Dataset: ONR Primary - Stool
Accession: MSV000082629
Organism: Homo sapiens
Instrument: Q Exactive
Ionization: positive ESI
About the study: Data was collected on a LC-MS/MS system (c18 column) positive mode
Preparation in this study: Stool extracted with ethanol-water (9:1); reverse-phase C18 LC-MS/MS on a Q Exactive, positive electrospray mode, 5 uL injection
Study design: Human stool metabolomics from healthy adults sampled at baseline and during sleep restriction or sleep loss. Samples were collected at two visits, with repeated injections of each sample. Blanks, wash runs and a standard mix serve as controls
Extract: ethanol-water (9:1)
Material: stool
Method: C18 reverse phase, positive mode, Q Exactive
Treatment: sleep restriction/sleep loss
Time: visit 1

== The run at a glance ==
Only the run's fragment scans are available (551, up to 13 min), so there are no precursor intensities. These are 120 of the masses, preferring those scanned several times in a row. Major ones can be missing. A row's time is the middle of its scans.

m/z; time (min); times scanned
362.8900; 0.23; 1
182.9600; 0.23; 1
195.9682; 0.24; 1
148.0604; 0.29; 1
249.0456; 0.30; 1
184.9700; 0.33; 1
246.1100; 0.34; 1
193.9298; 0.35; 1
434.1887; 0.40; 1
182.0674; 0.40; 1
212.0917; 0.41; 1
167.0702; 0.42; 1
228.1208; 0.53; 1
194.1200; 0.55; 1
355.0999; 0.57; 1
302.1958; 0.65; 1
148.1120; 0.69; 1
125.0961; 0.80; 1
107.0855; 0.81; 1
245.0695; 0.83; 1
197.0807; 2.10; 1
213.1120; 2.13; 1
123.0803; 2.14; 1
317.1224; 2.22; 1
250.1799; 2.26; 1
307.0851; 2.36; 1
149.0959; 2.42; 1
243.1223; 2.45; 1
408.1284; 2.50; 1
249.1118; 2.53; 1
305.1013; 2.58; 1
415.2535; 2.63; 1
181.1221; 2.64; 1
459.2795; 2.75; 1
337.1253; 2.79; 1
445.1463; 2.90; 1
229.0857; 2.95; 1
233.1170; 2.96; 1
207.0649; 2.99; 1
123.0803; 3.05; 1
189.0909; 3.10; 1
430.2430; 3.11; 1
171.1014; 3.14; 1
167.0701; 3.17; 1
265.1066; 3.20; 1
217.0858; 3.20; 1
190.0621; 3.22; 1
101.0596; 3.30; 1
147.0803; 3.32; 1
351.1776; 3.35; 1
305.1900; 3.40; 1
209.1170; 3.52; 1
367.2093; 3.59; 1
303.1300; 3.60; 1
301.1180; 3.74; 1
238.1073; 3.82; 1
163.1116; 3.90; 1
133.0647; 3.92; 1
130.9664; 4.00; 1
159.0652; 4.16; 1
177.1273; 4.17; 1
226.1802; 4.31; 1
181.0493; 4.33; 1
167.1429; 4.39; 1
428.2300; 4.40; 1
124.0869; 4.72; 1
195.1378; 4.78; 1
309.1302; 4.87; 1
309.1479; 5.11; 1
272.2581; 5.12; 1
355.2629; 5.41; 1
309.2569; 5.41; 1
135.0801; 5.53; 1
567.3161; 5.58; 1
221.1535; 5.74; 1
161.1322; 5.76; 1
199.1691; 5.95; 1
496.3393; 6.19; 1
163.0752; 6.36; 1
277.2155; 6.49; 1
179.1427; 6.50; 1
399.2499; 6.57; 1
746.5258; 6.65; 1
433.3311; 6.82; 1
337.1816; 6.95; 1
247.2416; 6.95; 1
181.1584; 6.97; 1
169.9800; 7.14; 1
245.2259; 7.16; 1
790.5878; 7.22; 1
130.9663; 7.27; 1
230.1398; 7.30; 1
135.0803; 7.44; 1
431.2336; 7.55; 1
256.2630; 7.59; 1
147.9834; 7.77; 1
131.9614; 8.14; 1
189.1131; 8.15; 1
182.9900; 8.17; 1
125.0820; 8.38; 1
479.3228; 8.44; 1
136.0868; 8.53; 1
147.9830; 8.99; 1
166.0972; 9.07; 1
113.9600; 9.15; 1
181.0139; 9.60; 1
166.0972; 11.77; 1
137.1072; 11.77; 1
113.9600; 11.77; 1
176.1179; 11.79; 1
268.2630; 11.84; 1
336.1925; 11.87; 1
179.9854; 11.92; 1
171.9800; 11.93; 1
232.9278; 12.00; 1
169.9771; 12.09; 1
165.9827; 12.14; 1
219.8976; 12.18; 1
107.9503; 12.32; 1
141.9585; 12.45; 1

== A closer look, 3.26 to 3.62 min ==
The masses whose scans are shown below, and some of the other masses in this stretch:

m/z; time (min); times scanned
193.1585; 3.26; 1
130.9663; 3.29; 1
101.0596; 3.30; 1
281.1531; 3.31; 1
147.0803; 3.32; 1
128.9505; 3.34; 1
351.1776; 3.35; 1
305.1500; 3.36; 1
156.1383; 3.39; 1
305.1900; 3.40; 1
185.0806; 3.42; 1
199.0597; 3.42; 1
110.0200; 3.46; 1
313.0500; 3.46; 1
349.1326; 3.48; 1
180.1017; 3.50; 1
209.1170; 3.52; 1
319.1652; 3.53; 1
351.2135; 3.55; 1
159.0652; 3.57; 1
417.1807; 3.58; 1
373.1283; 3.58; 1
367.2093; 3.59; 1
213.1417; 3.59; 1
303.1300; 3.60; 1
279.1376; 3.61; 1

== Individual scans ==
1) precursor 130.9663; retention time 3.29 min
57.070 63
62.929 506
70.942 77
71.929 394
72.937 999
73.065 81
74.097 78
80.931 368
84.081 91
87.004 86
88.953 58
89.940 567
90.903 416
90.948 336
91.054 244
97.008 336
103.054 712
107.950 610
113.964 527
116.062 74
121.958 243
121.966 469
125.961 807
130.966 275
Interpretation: Reads as inorganic or metal-containing ion.

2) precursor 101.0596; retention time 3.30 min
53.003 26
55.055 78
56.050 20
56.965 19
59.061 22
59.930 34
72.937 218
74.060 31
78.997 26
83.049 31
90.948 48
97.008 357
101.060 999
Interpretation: Composition C5H9O2+; not identified further. This scan alone may not settle the call.

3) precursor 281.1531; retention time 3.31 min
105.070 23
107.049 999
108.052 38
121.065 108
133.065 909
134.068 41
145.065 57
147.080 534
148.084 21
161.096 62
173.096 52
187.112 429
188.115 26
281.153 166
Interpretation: Composition C19H21O2+; not identified further.
Peak assignments: m/z 281.153 C19H21O2+ (precursor) | m/z 187.112 C13H15O+ loss of C6H6O | m/z 173.096 C12H13O+ loss of C7H8O | m/z 161.096 C11H13O+ loss of C8H8O | m/z 147.080 C10H11O+ loss of C9H10O | m/z 145.065 C10H9O+ loss of C9H12O | m/z 133.065 C9H9O+ loss of C10H12O | m/z 121.065 C8H9O+ loss of C11H12O | m/z 107.049 C7H7O+ loss of C12H14O

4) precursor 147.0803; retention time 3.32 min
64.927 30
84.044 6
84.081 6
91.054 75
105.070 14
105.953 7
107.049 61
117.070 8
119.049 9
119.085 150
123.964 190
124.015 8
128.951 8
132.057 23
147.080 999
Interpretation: Best ion formula, uncertain: C10H11O+.
Peak assignments: m/z 147.080 C10H11O+ (precursor) | m/z 132.057 C9H8O+• | m/z 119.085 C9H11+ loss of CO | m/z 119.049 C8H7O+ loss of C2H4 | m/z 117.070 C9H9+ loss of CH2O | m/z 107.049 C7H7O+ loss of C3H4 | m/z 105.070 C8H9+ loss of C2H2O | m/z 91.054 C7H7+ loss of C3H4O

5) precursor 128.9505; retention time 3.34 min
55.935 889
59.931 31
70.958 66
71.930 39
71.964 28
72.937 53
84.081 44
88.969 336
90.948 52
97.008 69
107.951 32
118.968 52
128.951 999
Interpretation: Reads as inorganic or metal-containing ion.

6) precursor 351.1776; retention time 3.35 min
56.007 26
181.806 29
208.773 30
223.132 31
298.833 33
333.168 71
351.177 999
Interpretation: Best ion formula, uncertain: C17H28NaO6+.

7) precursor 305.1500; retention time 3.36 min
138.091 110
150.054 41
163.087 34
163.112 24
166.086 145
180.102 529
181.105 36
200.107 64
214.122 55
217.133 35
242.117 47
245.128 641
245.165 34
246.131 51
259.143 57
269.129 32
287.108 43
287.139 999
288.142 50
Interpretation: C16H21N2O4+; most likely C16H20N2O4 as [M+H]+. No structure assigned.
Peak assignments: m/z 287.139 C16H19N2O3+ loss of H2O | m/z 259.143 C15H19N2O2+ loss of CH2O2 | m/z 245.128 C14H17N2O2+ loss of C2H4O2 | m/z 242.117 C15H16NO2+ loss of CH5NO2 | m/z 214.122 C14H16NO+ loss of C2H5NO3 | m/z 200.107 C13H14NO+ loss of C3H7NO3 | m/z 180.102 C10H14NO2+ loss of C6H7NO2 | m/z 166.086 C9H12NO2+ loss of C7H9NO2 | m/z 150.054 C8H8NO2+ loss of C8H13NO2 | m/z 138.091 C8H12NO+ loss of C8H9NO3

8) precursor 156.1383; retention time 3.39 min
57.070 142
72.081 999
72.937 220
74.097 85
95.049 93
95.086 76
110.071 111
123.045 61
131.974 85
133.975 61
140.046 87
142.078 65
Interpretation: Composition C9H18NO+; not identified further.
Peak assignments: m/z 95.086 C7H11+ loss of C2H7NO | m/z 74.097 C4H12N+ loss of C5H6O | m/z 72.081 C4H10N+ loss of C5H8O | m/z 57.070 C4H9+ loss of C5H9NO

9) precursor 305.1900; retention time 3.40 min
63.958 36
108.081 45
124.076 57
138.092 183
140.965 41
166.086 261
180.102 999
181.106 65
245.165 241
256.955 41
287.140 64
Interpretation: No formula scored well. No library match.

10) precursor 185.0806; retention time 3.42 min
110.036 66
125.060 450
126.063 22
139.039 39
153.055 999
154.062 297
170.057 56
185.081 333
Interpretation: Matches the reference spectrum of 3,4,5-Trimethoxyphenol. Formula C9H12O4, ion [M+H]+, structure COc1cc(O)cc(OC)c1OC.
Peak assignments: m/z 185.081 C9H13O4+ (precursor) | m/z 154.062 C8H10O3+• | m/z 153.055 C8H9O3+ loss of CH4O | m/z 139.039 C7H7O3+ loss of C2H6O | m/z 125.060 C7H9O2+ loss of C2H4O2

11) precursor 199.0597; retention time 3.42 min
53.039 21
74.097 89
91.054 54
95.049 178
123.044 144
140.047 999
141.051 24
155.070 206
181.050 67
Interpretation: [M+H]+, C9H10O5, COc1cc(C(=O)O)cc(OC)c1O, Syringic acid [level 2]. (Benzenoids / Benzene and substituted derivatives).
Peak assignments: m/z 181.050 C9H9O4+ loss of H2O | m/z 155.070 C8H11O3+ loss of CO2 | m/z 140.047 C7H8O3+• | m/z 123.044 C7H7O2+ loss of C2H4O3 | m/z 95.049 C6H7O+ loss of C3H4O4 | m/z 53.039 C4H5+ loss of C5H6O5

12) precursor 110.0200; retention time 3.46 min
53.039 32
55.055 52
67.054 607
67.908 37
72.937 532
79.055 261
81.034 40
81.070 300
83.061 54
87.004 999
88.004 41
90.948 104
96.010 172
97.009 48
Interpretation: No formula scored well. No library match.

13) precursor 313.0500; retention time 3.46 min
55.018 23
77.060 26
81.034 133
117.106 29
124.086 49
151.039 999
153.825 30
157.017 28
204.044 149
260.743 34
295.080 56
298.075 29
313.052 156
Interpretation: C12H14ClN4O2S+; most likely C12H13ClN4O2S as [M+H]+. No structure assigned. This scan alone may not settle the call.
Candidates for C12H13ClN4O2S [M+H]+, with the chance of each: Cc1cc(C)nc(NS(=O)(=O)c2ccc(N)c(Cl)c2)n1 (38%) | Cc1cc(C)nc(NS(=O)(=O)c2ccc(N)cc2Cl)n1 (12%) | Cc1cc(C)nc(NS(=O)(=O)c2ccc(NCl)cc2)n1 (3%) | other (47%)
Peak assignments: m/z 313.052 C12H14ClN4O2S+ (precursor) | m/z 204.044 C11H9ClN2+• | m/z 124.086 C6H10N3+ loss of C6H4ClNO2S | m/z 81.034 C5H5O+

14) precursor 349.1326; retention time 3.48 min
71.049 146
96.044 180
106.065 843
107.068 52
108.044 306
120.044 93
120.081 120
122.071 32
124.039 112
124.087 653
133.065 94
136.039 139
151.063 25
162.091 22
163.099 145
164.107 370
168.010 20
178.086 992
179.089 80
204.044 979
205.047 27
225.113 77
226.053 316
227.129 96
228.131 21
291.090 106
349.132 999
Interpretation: Tentatively Cc1cc(C)nc(NS(=O)(=O)c2ccc(NC(=O)C(C)C)cc2)n1 or a related isomer (C16H20N4O3S, [M+H]+). Likely class: Benzene and substituted derivatives.
Peak assignments: m/z 349.132 C16H21N4O3S+ (precursor) | m/z 291.090 C13H15N4O2S+ loss of C3H6O | m/z 227.129 C13H15N4+ loss of C3H6O3S | m/z 226.053 C10H12NO3S+ loss of C6H9N3 | m/z 225.113 C13H13N4+ loss of C3H8O3S | m/z 178.086 C10H12NO2+ loss of C6H9N3OS | m/z 164.107 C10H14NO+ loss of C6H7N3O2S | m/z 163.099 C10H13NO+• | m/z 136.039 C7H6NO2+ | m/z 133.065 C9H9O+ | m/z 124.087 C6H10N3+ | m/z 124.039 C6H6NO2+ | m/z 120.081 C8H10N+ | m/z 120.044 C7H6NO+ | m/z 108.044 C6H6NO+ | m/z 106.065 C7H8N+ | m/z 96.044 C5H6NO+ | m/z 71.049 C4H7O+

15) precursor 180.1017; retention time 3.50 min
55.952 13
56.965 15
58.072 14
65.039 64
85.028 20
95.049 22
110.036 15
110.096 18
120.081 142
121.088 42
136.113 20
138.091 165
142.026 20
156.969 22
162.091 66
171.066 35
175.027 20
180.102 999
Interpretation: Composition C10H14NO2+; not identified further.
Peak assignments: m/z 180.102 C10H14NO2+ (precursor) | m/z 162.091 C10H12NO+ loss of H2O | m/z 138.091 C8H12NO+ loss of C2H2O | m/z 136.113 C9H14N+ loss of CO2 | m/z 121.088 C8H11N+• | m/z 120.081 C8H10N+ loss of C2H4O2 | m/z 110.096 C7H12N+ loss of C3H2O2 | m/z 95.049 C6H7O+ loss of C4H7NO | m/z 85.028 C4H5O2+ loss of C6H9N | m/z 65.039 C5H5+ loss of C5H9NO2

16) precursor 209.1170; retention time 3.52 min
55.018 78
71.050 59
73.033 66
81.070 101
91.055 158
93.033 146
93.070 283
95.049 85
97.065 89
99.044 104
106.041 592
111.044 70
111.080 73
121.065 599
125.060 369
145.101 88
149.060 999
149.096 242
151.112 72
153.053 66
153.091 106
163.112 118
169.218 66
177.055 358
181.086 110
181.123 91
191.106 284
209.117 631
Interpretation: Composition C12H17O3+; not identified further.
Peak assignments: m/z 209.117 C12H17O3+ (precursor) | m/z 191.106 C12H15O2+ loss of H2O | m/z 181.123 C11H17O2+ loss of CO | m/z 181.086 C10H13O3+ loss of C2H4 | m/z 163.112 C11H15O+ loss of CH2O2 | m/z 153.091 C9H13O2+ loss of C3H4O | m/z 151.112 C10H15O+ loss of C2H2O2 | m/z 149.096 C10H13O+ loss of C2H4O2 | m/z 149.060 C9H9O2+ loss of C3H8O | m/z 145.101 C11H13+ loss of CH2O2 + H2O | m/z 125.060 C7H9O2+ loss of C5H8O | m/z 121.065 C8H9O+ loss of C4H8O2 | m/z 111.080 C7H11O+ loss of C5H6O2 | m/z 111.044 C6H7O2+ loss of C6H10O | m/z 106.041 C7H6O+• | m/z 99.044 C5H7O2+ loss of C7H10O | m/z 97.065 C6H9O+ loss of C6H8O2 | m/z 95.049 C6H7O+ loss of C6H10O2 | m/z 93.070 C7H9+ loss of C5H8O3 | m/z 93.033 C6H5O+ loss of C6H12O2 | m/z 91.055 C7H7+ loss of C5H10O3 | m/z 81.070 C6H9+ loss of C6H8O3 | m/z 71.050 C4H7O+ loss of C8H10O2 | m/z 55.018 C3H3O+ loss of C9H14O2

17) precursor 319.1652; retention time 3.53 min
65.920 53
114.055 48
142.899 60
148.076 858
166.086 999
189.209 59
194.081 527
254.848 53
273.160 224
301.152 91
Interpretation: C17H23N2O4+; most likely C17H22N2O4 as [M+H]+. No structure assigned.
Peak assignments: m/z 273.160 C16H21N2O2+ loss of CH2O2 | m/z 194.081 C10H12NO3+ loss of C7H11NO | m/z 166.086 C9H12NO2+ loss of C8H11NO2 | m/z 148.076 C9H10NO+ loss of C8H13NO3 | m/z 114.055 C5H8NO2+

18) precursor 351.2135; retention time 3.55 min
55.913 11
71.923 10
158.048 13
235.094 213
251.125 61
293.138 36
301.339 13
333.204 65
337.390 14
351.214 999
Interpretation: C18H32NaO5+; most likely C18H32O5 as [M+Na]+. No structure assigned.
Peak assignments: m/z 351.214 C18H32NaO5+ (precursor) | m/z 333.204 C18H30NaO4+ loss of H2O | m/z 251.125 C12H20NaO4+ loss of C6H12O | m/z 235.094 C11H16NaO4+ loss of C7H16O

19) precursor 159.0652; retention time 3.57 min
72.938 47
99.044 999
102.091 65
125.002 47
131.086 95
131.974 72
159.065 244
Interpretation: Best ion formula, uncertain: C7H11O4+.
Candidates for C7H10O4 [M+H]+, with the chance of each: 2-acetyloxyprop-2-enyl acetate, C=C(COC(C)=O)OC(C)=O (7%) | [(E)-3-acetyloxyprop-2-enyl] acetate, CC(=O)OC=CCOC(C)=O (6%) | other (87%)
Peak assignments: m/z 159.065 C7H11O4+ (precursor) | m/z 99.044 C5H7O2+ loss of C2H4O2

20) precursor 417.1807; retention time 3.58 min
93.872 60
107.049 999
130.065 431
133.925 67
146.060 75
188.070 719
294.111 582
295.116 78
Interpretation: C25H25N2O4+; most likely C25H24N2O4 as [M+H]+. No structure assigned.
Peak assignments: m/z 294.111 C18H16NO3+ loss of C7H9NO | m/z 188.070 C11H10NO2+ | m/z 146.060 C9H8NO+ | m/z 130.065 C9H8N+ | m/z 107.049 C7H7O+

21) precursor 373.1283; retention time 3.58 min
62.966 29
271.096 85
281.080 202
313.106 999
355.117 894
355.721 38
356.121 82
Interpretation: C20H21O7+; most likely C20H20O7 as [M+H]+. No structure assigned.
Peak assignments: m/z 355.117 C20H19O6+ loss of H2O | m/z 313.106 C18H17O5+ loss of C2H4O2 | m/z 281.080 C17H13O4+ loss of C3H8O3 | m/z 271.096 C16H15O4+ loss of C4H6O3

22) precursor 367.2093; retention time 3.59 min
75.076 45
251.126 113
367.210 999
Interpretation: Best ion formula, uncertain: C18H32NaO6+. This scan alone may not settle the call.
Peak assignments: m/z 367.210 C18H32NaO6+ (precursor) | m/z 251.126 C12H20NaO4+ loss of C6H12O2

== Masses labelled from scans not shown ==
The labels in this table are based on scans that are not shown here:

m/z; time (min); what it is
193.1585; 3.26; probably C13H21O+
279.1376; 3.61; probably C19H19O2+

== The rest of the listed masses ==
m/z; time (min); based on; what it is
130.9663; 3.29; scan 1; probably an inorganic or metal-containing ion
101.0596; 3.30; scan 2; probably C5H9O2+
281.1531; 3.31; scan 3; C19H21O2+
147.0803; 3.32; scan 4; tentatively C10H11O+
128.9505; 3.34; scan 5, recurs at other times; probably an inorganic or metal-containing ion (perhaps background, or a peak's tail)
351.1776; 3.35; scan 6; tentatively C17H28NaO6+
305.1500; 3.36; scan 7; probably C16H20N2O4 [M+H]+
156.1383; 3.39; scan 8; C9H18NO+
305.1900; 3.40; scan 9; unknown
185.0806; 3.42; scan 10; putatively 3,4,5-Trimethoxyphenol, C9H12O4 [M+H]+
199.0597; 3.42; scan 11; putatively Syringic acid, C9H10O5 [M+H]+
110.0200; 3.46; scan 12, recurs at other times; unknown (perhaps background, or a peak's tail)
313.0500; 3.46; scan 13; probably C12H13ClN4O2S [M+H]+
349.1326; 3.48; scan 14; tentatively Cc1cc(C)nc(NS(=O)(=O)c2ccc(NC(=O)C(C)C)cc2)n1 or an isomer, C16H20N4O3S [M+H]+
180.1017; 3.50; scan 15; C10H14NO2+
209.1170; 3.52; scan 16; C12H17O3+
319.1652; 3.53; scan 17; probably C17H22N2O4 [M+H]+
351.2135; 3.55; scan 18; probably C18H32O5 [M+Na]+
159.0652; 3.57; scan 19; tentatively C7H11O4+
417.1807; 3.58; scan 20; probably C25H24N2O4 [M+H]+
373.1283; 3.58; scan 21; probably C20H20O7 [M+H]+
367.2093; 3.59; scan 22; tentatively C18H32NaO6+
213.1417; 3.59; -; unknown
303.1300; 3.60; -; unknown